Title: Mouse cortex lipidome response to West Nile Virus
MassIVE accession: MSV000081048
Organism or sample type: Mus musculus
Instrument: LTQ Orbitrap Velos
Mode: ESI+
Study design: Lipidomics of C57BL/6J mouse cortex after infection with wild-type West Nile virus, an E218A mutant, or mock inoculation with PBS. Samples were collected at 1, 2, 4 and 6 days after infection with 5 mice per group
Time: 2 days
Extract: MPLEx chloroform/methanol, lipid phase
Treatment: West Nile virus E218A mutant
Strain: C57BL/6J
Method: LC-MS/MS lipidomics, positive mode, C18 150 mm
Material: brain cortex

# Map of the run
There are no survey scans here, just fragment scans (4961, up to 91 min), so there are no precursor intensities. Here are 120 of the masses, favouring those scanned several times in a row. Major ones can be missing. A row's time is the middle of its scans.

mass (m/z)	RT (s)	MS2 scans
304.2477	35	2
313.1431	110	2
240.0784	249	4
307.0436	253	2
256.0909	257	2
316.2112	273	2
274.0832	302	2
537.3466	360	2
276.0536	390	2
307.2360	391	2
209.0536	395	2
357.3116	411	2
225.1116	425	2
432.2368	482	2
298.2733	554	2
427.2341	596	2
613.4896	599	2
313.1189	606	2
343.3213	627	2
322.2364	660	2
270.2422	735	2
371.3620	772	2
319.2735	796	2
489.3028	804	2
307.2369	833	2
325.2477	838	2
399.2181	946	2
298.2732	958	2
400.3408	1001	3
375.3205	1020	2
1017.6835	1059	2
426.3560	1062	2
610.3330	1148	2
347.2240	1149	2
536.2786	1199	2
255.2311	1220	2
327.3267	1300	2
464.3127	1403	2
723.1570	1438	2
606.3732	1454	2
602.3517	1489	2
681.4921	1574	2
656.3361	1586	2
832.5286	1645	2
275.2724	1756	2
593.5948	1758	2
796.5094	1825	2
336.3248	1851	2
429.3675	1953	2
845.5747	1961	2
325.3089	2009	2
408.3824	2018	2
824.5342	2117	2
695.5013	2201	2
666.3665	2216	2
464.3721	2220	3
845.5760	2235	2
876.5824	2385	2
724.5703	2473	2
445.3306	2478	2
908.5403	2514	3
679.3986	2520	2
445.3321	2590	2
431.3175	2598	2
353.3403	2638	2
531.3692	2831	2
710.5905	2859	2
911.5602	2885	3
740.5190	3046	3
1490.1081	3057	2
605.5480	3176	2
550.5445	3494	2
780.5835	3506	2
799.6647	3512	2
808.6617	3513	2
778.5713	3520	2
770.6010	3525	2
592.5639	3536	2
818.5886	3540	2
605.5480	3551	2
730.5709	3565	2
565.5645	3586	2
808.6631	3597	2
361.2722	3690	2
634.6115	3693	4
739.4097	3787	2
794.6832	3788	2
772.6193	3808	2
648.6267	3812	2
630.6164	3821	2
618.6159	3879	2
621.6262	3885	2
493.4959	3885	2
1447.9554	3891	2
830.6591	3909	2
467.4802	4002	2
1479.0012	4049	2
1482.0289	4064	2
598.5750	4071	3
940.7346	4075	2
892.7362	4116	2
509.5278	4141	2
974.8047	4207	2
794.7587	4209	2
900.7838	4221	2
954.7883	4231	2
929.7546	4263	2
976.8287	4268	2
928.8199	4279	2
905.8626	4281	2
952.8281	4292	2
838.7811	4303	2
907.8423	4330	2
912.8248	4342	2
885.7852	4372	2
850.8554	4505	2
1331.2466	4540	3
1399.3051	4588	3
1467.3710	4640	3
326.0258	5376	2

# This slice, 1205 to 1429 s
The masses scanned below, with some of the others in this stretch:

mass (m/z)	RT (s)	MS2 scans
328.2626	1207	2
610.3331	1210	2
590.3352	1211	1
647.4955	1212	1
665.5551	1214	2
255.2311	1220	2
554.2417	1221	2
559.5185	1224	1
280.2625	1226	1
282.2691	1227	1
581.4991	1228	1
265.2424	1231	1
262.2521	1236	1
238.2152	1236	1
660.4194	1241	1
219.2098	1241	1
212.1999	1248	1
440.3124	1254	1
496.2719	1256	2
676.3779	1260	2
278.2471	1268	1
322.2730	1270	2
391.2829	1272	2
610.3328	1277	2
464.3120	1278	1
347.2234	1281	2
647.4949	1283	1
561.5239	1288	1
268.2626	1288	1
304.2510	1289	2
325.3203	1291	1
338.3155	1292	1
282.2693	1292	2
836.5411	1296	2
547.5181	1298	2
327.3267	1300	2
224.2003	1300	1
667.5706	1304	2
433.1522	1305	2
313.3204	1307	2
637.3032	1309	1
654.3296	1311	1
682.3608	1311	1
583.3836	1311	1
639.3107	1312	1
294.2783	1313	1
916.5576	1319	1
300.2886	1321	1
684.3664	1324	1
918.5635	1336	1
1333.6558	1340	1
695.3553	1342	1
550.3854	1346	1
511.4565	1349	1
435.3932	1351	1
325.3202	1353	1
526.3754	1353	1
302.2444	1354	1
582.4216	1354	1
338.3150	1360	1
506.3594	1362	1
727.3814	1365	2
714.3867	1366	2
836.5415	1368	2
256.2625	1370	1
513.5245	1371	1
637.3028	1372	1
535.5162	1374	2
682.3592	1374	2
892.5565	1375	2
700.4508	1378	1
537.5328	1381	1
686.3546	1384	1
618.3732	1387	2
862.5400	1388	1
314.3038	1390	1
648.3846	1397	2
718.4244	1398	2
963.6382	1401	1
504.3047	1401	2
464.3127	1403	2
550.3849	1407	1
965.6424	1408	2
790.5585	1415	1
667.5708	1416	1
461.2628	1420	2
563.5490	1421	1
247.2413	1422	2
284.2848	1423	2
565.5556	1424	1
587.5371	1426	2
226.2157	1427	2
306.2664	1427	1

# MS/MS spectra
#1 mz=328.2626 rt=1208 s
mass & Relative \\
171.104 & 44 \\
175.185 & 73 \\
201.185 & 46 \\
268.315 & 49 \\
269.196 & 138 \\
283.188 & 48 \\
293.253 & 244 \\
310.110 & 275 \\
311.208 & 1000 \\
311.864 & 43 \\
Best ion formula, uncertain: C22H34NO+. This scan alone may not settle the call. Some main peaks are unassigned, so the spectrum may be mixed.

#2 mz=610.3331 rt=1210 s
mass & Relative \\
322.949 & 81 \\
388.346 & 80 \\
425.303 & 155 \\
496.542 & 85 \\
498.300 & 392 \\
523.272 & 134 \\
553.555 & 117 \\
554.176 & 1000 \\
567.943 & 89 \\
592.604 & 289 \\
Likely siloxane background ion. This scan alone may not settle the call. Estimated probability 0.93.

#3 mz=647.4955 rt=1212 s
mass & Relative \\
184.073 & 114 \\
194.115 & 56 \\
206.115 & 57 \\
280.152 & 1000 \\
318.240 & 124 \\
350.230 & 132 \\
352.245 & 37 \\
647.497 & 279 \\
Likely formula C36H68N2O6 ([M+Na]+, ion C36H68N2NaO6+). Estimated probability 0.70.
Peaks: m/z 647.497 C36H68N2NaO6+ precursor; m/z 350.230 C18H33NNaO4+; m/z 318.240 C18H33NNaO2+; m/z 280.152 C13H23NNaO4+; m/z 206.115 C10H17NNaO2+; m/z 194.115 C9H17NNaO2+

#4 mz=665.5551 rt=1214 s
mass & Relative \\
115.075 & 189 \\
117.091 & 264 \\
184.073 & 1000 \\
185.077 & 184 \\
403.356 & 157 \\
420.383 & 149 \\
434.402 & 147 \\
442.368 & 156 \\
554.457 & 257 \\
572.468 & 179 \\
Low-mass fragments fit 117.091 C6H13O2+.

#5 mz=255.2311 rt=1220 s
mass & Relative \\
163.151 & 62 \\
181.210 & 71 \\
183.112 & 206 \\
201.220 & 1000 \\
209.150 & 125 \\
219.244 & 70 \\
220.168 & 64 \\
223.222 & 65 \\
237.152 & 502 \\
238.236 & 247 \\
Best ion formula, uncertain: C16H31O2+. Some main peaks are unassigned, so the spectrum may be mixed.

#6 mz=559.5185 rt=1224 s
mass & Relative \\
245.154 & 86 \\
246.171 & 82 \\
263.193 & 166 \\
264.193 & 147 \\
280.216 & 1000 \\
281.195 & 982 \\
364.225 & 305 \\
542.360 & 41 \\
Best ion formula, uncertain: C36H67N2O2+. This ion alone may not settle the call. Some main peaks are unassigned, so the spectrum may be mixed.

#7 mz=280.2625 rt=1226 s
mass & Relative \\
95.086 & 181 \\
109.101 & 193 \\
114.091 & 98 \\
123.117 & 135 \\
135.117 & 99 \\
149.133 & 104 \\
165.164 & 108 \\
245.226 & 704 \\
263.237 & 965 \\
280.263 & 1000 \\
Tentatively the lipid FA 18:2 amide (C18H33NO, [M+H]+). Estimated probability 0.68.
Peaks: m/z 280.263 C18H34NO+ precursor; m/z 263.237 C18H31O+ loss of NH3; m/z 245.226 C18H29+ loss of H2O + NH3; m/z 165.164 C12H21+; m/z 149.133 C11H17+; m/z 135.117 C10H15+; m/z 123.117 C9H15+; m/z 114.091 C6H12NO+; m/z 109.101 C8H13+; m/z 95.086 C7H11+

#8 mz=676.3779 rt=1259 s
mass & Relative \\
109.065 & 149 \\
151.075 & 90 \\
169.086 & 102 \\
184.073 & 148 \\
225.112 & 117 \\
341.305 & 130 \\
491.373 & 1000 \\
Tentatively the lipid PS 27:3;O (C33H58NO11P, [M+H]+). Estimated probability 0.84.
Peaks: m/z 491.373 C30H51O5+; m/z 341.305 C21H41O3+; m/z 225.112 C12H17O4+; m/z 184.073 C5H15NO4P+; m/z 169.086 C9H13O3+; m/z 151.075 C9H11O2+; m/z 109.065 C7H9O+

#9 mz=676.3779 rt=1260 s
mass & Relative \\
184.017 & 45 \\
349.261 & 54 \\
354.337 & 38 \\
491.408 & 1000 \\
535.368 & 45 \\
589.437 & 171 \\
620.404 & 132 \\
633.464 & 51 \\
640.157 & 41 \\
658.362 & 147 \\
Best ion formula, uncertain: C33H59NO11P+. This scan alone may not settle the call. Estimated probability 0.83.
Peaks: m/z 491.408 C31H55O4+

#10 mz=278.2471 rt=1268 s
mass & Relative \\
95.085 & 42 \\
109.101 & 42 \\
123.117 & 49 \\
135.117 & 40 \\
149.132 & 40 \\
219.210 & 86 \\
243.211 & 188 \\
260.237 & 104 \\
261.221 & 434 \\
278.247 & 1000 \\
Tentatively the lipid FA 18:3 amide (C18H31NO, [M+H]+). Estimated probability 0.56.
Peaks: m/z 278.247 C18H32NO+ precursor; m/z 261.221 C18H29O+ loss of NH3; m/z 260.237 C18H30N+ loss of H2O; m/z 243.211 C18H27+ loss of H2O + NH3; m/z 219.210 C16H27+ loss of C2H5NO; m/z 149.132 C11H17+; m/z 135.117 C10H15+; m/z 123.117 C9H15+; m/z 109.101 C8H13+; m/z 95.085 C7H11+

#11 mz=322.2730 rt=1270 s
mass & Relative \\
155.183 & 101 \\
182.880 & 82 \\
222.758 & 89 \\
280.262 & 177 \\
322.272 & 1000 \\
Best ion formula, uncertain: C20H36NO2+.

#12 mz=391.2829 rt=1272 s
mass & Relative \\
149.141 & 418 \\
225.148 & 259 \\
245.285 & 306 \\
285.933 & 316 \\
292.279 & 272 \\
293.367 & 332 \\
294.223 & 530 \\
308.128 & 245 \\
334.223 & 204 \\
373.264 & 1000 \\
Best ion formula, uncertain: C24H39O4+.

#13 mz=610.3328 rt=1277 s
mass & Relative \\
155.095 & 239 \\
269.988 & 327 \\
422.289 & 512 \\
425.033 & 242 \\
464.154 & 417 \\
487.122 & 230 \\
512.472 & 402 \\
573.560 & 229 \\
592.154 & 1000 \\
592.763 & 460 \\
Likely siloxane background ion. This scan alone may not settle the call. Estimated probability 0.93.

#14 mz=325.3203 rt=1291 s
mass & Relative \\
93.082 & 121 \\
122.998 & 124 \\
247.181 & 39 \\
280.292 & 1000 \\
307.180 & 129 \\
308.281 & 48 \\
Best ion formula, uncertain: C20H41N2O+. This ion alone may not settle the call. Some main peaks are unassigned, so the spectrum may be mixed.

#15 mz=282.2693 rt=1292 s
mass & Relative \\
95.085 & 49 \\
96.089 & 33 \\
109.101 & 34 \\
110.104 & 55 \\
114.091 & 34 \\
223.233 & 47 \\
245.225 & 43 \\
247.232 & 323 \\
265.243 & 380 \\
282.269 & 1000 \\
The ion is C18H34NO+. The selected precursor is its M+2 isotope peak.

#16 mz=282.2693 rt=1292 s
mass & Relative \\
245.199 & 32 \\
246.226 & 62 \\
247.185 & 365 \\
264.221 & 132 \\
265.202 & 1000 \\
Best ion formula, uncertain: C18H34NO+. The selected precursor is its M+2 isotope peak.

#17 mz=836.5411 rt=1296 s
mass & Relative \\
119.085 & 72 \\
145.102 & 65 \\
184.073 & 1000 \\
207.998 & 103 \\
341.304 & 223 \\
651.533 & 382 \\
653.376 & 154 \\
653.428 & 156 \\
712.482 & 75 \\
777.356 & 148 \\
PS 40:6, C46H78NO10P, [M+H]+; phosphatidylserine by its class-specific fragments.
Peaks: m/z 341.304 C21H41O3+; m/z 145.102 C11H13+; m/z 119.085 C9H11+

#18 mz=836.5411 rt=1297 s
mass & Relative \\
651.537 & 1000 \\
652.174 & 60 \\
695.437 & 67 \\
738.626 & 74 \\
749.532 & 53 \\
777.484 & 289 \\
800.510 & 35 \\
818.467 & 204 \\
Fragments are those of a phosphatidylserine. Mass fits PS 40:6, C46H78NO10P, as [M+H]+.

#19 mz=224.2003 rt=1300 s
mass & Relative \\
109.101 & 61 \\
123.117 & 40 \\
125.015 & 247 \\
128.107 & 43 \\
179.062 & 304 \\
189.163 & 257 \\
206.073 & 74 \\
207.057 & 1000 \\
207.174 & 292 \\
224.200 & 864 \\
Best ion formula, uncertain: C14H26NO+.

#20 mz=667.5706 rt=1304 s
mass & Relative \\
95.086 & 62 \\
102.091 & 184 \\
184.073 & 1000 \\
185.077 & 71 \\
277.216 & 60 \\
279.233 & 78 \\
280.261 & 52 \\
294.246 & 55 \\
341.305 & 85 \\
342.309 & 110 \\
Low-mass fragments fit 102.091 C5H12NO+, 95.086 C7H11+.

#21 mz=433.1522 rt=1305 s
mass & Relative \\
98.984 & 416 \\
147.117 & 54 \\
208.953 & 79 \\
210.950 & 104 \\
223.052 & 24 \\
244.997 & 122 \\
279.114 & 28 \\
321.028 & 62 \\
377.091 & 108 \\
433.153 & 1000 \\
Mass differences fit C4H8 to 377.091. Low-mass fragments fit 147.117 C11H15+.

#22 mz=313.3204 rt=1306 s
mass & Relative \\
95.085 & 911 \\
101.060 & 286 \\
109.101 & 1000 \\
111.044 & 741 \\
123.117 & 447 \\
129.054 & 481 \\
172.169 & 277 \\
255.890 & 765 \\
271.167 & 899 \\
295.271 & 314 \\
Low-mass fragments fit 111.044 C6H7O2+, 109.101 C8H13+, 101.060 C5H9O2+, 95.085 C7H11+.

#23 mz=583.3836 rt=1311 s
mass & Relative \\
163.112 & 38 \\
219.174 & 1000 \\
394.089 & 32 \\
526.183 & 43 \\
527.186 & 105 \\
Candidate ion formulas, none certain: C32H55O9+, score 0.11.

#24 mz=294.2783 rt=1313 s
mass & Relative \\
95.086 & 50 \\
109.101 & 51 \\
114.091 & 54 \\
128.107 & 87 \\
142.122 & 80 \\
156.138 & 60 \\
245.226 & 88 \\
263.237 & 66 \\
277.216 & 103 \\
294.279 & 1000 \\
The ion is C19H36NO+. Estimated probability 0.98.
Peaks: m/z 294.279 C19H36NO+ precursor; m/z 263.237 C18H31O+ loss of CH5N; m/z 245.226 C18H29+; m/z 156.138 C9H18NO+; m/z 142.122 C8H16NO+; m/z 128.107 C7H14NO+; m/z 114.091 C6H12NO+; m/z 109.101 C8H13+; m/z 95.086 C7H11+

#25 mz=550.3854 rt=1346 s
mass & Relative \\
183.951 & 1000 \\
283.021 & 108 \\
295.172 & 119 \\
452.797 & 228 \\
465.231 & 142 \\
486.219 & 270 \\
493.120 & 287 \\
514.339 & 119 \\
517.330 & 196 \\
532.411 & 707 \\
Best ion formula, uncertain: C28H57NO7P+. Some main peaks are unassigned, so the spectrum may be mixed.

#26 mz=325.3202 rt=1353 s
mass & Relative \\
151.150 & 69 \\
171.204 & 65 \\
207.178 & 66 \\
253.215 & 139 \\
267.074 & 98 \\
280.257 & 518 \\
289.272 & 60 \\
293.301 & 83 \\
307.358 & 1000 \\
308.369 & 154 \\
Best ion formula, uncertain: C20H41N2O+. This scan alone may not settle the call. Some main peaks are unassigned, so the spectrum may be mixed.

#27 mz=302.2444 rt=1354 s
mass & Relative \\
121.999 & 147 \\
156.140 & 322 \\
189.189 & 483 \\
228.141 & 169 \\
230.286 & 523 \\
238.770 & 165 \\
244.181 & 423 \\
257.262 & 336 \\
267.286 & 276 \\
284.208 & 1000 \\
The ion is C18H33NNaO+. This ion alone may not settle the call.

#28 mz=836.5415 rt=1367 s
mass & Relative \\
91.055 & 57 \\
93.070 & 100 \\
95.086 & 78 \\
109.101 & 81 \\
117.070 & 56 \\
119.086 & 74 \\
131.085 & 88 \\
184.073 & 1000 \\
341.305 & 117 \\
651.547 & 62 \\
Likely the lipid PS 40:6 (C46H78NO10P, [M+H]+). Estimated probability 0.84.
Peaks: m/z 651.547 C40H76O4P+; m/z 341.305 C21H41O3+; m/z 184.073 C5H15NO4P+; m/z 131.085 C10H11+; m/z 119.086 C9H11+; m/z 117.070 C9H9+; m/z 109.101 C8H13+; m/z 95.086 C7H11+; m/z 93.070 C7H9+; m/z 91.055 C7H7+

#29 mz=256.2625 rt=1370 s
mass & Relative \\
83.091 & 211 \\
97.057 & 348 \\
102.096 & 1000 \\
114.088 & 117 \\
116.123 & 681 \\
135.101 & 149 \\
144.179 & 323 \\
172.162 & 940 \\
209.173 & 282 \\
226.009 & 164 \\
Best ion formula, uncertain: C16H34NO+. Some main peaks are unassigned, so the spectrum may be mixed.

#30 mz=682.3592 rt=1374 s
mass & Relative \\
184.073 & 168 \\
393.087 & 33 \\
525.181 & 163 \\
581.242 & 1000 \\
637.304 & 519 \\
Mass differences fit C2H7N to 637.304. Candidate ion formulas, none certain: C31H56NO15+, score 0.23.

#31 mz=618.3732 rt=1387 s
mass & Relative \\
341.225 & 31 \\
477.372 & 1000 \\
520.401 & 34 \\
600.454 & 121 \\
Tentatively the lipid PE 26:3;O (C31H56NO9P, [M+H]+). This scan alone may not settle the call. Estimated probability 0.86.

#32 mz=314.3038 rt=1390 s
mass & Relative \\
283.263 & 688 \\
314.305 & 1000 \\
The ion is C19H40NO2+. This scan alone may not settle the call. Estimated probability 0.95.
Peaks: m/z 314.305 C19H40NO2+ precursor; m/z 283.263 C18H35O2+ loss of CH5N

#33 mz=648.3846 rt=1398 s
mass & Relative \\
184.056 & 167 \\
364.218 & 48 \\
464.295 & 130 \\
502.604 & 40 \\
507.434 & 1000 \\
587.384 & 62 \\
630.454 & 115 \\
The ion is C32H59NO10P+. This scan alone may not settle the call. Some main peaks are unassigned, so the spectrum may be mixed.

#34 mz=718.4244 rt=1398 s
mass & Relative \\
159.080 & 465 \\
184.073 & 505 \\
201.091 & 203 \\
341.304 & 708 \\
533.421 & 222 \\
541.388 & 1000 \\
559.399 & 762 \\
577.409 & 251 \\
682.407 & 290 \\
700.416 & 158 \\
Mass differences fit H2O to 700.416, 2 H2O to 682.407, C2H8NO4P to 577.409. Candidate ion formulas, none certain: C36H65NO11P+, score 0.52. Top candidate: [M+H]+ of C36H64NO11P. Assuming C36H65NO11P+: assigned ions: 700.416 C36H63NO10P+, 682.407 C36H61NO9P+, 577.409 C34H57O7+, 533.421 C33H57O5+, 341.304 C21H41O3+, 201.091 C13H13O2+, 184.073 C5H15NO4P+, 159.080 C11H11O+.

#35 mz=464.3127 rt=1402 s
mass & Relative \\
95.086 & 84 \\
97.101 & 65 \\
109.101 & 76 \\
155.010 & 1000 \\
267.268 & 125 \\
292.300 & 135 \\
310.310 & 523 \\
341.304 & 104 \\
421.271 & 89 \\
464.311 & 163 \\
Likely formula C23H46NO6P ([M+H]+, ion C23H47NO6P+). Estimated probability 0.78. Class: Glycerophospholipids.
Peaks: m/z 464.311 C23H47NO6P+ precursor; m/z 421.271 C21H42O6P+ loss of C2H5N; m/z 341.304 C21H41O3+; m/z 310.310 C20H40NO+; m/z 292.300 C20H38N+; m/z 267.268 C18H35O+; m/z 155.010 C3H8O5P+; m/z 109.101 C8H13+; m/z 97.101 C7H13+; m/z 95.086 C7H11+

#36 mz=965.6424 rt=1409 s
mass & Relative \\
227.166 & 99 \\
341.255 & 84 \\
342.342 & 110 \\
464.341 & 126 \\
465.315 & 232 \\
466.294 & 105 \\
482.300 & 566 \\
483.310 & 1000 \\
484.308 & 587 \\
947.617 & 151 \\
Best ion formula, uncertain: C46H97N2O14P2+. The selected precursor is its M+2 isotope peak. Estimated probability 0.71.

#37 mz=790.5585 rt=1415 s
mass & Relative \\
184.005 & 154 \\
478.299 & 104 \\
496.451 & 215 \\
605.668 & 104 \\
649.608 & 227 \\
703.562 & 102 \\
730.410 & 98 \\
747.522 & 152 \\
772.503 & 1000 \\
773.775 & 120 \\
Best ion formula, uncertain: C42H81NO10P+. This scan alone may not settle the call. Some main peaks are unassigned, so the spectrum may be mixed.

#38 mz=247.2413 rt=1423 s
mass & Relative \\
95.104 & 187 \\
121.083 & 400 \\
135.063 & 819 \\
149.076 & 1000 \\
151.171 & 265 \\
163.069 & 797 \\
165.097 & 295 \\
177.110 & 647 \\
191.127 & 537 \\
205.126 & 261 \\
The ion is C18H31+. This scan alone may not settle the call. Some main peaks are unassigned, so the spectrum may be mixed.

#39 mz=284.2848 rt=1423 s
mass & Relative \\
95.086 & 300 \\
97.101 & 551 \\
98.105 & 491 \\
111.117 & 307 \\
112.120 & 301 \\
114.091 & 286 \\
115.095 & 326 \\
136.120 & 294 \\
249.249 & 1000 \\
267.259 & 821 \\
Mass differences fit NH3 to 267.259, H2O + NH3 to 249.249.

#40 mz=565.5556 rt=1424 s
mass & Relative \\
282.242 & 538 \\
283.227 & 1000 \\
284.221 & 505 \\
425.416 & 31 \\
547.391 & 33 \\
The ion is C36H71N2O2+. The selected precursor is its M+2 isotope peak.

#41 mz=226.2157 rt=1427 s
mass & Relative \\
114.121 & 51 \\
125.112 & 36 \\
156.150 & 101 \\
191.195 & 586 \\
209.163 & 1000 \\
The ion is C14H28NO+. This scan alone may not settle the call. Some main peaks are unassigned, so the spectrum may be mixed.

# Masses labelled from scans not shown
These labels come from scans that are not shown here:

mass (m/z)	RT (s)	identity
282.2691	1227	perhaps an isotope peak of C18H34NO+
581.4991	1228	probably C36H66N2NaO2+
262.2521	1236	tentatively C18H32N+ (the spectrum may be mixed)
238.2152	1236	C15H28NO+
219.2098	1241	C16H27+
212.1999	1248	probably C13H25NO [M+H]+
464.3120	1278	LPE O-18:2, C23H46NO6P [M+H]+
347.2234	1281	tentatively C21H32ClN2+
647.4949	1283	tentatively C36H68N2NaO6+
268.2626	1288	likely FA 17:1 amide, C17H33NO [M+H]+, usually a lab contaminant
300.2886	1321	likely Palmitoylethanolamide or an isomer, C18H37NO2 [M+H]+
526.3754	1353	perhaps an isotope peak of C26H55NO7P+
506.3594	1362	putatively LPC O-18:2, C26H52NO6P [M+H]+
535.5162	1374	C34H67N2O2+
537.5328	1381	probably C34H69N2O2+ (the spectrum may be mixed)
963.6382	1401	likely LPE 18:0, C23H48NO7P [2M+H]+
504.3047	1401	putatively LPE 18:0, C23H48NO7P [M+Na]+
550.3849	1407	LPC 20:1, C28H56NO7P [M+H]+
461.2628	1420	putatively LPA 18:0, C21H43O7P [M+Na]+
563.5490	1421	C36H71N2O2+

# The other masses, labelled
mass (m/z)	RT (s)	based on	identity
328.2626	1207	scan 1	tentatively C22H34NO+ (the spectrum may be mixed)
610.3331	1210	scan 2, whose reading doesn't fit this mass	not assigned
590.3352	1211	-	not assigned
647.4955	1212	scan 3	probably C36H68N2O6 [M+Na]+
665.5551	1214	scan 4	not assigned
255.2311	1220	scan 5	tentatively C16H31O2+ (the spectrum may be mixed)
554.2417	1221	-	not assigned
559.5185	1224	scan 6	tentatively C36H67N2O2+ (the spectrum may be mixed)
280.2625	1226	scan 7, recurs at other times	tentatively FA 18:2 amide, C18H33NO [M+H]+ (perhaps background, or a peak's tail)
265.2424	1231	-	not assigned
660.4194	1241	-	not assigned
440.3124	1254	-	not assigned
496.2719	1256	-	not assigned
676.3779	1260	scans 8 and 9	tentatively PS 27:3;O, C33H58NO11P [M+H]+
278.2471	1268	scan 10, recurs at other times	tentatively FA 18:3 amide, C18H31NO [M+H]+ (perhaps background, or a peak's tail)
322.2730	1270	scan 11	tentatively C20H36NO2+
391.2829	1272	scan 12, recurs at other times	tentatively C24H39O4+ (perhaps background, or a peak's tail)
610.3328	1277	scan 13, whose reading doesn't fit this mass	not assigned
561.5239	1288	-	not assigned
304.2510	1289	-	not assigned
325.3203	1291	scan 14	tentatively C20H41N2O+ (the spectrum may be mixed)
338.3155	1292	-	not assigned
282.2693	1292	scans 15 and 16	perhaps an isotope peak of C18H34NO+
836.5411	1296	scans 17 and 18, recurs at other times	PS 40:6, C46H78NO10P [M+H]+ (perhaps background, or a peak's tail)
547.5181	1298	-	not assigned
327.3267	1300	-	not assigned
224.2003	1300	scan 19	tentatively C14H26NO+
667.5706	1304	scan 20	not assigned
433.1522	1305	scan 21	not assigned
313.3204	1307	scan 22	not assigned
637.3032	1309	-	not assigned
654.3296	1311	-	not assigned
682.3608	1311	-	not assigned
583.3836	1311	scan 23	not assigned
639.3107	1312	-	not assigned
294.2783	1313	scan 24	C19H36NO+
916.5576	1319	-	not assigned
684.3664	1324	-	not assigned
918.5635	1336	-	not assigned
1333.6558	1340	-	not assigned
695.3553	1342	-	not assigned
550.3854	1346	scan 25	tentatively C28H57NO7P+ (the spectrum may be mixed)
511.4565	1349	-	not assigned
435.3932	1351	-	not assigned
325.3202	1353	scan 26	tentatively C20H41N2O+ (the spectrum may be mixed)
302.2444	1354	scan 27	probably C18H33NNaO+
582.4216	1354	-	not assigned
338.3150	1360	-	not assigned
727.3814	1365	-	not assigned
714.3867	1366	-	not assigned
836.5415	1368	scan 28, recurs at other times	likely PS 40:6, C46H78NO10P [M+H]+ (perhaps background, or a peak's tail)
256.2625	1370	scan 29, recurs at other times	tentatively C16H34NO+ (the spectrum may be mixed) (perhaps background, or a peak's tail)
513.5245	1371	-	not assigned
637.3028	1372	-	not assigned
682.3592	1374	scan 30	not assigned
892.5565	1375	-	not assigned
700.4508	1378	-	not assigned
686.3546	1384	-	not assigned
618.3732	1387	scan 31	tentatively PE 26:3;O, C31H56NO9P [M+H]+
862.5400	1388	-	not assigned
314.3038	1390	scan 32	probably C19H40NO2+
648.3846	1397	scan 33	probably C32H59NO10P+ (the spectrum may be mixed)
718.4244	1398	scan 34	not assigned
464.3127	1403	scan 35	probably C23H46NO6P [M+H]+
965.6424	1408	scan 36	perhaps an isotope peak of C46H97N2O14P2+
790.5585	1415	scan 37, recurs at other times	tentatively C42H81NO10P+ (the spectrum may be mixed) (perhaps background, or a peak's tail)
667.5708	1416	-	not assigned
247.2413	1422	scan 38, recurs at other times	probably C18H31+ (the spectrum may be mixed) (perhaps background, or a peak's tail)
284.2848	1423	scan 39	not assigned
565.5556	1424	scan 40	perhaps an isotope peak of C36H71N2O2+
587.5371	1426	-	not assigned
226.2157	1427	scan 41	probably C14H28NO+ (the spectrum may be mixed)
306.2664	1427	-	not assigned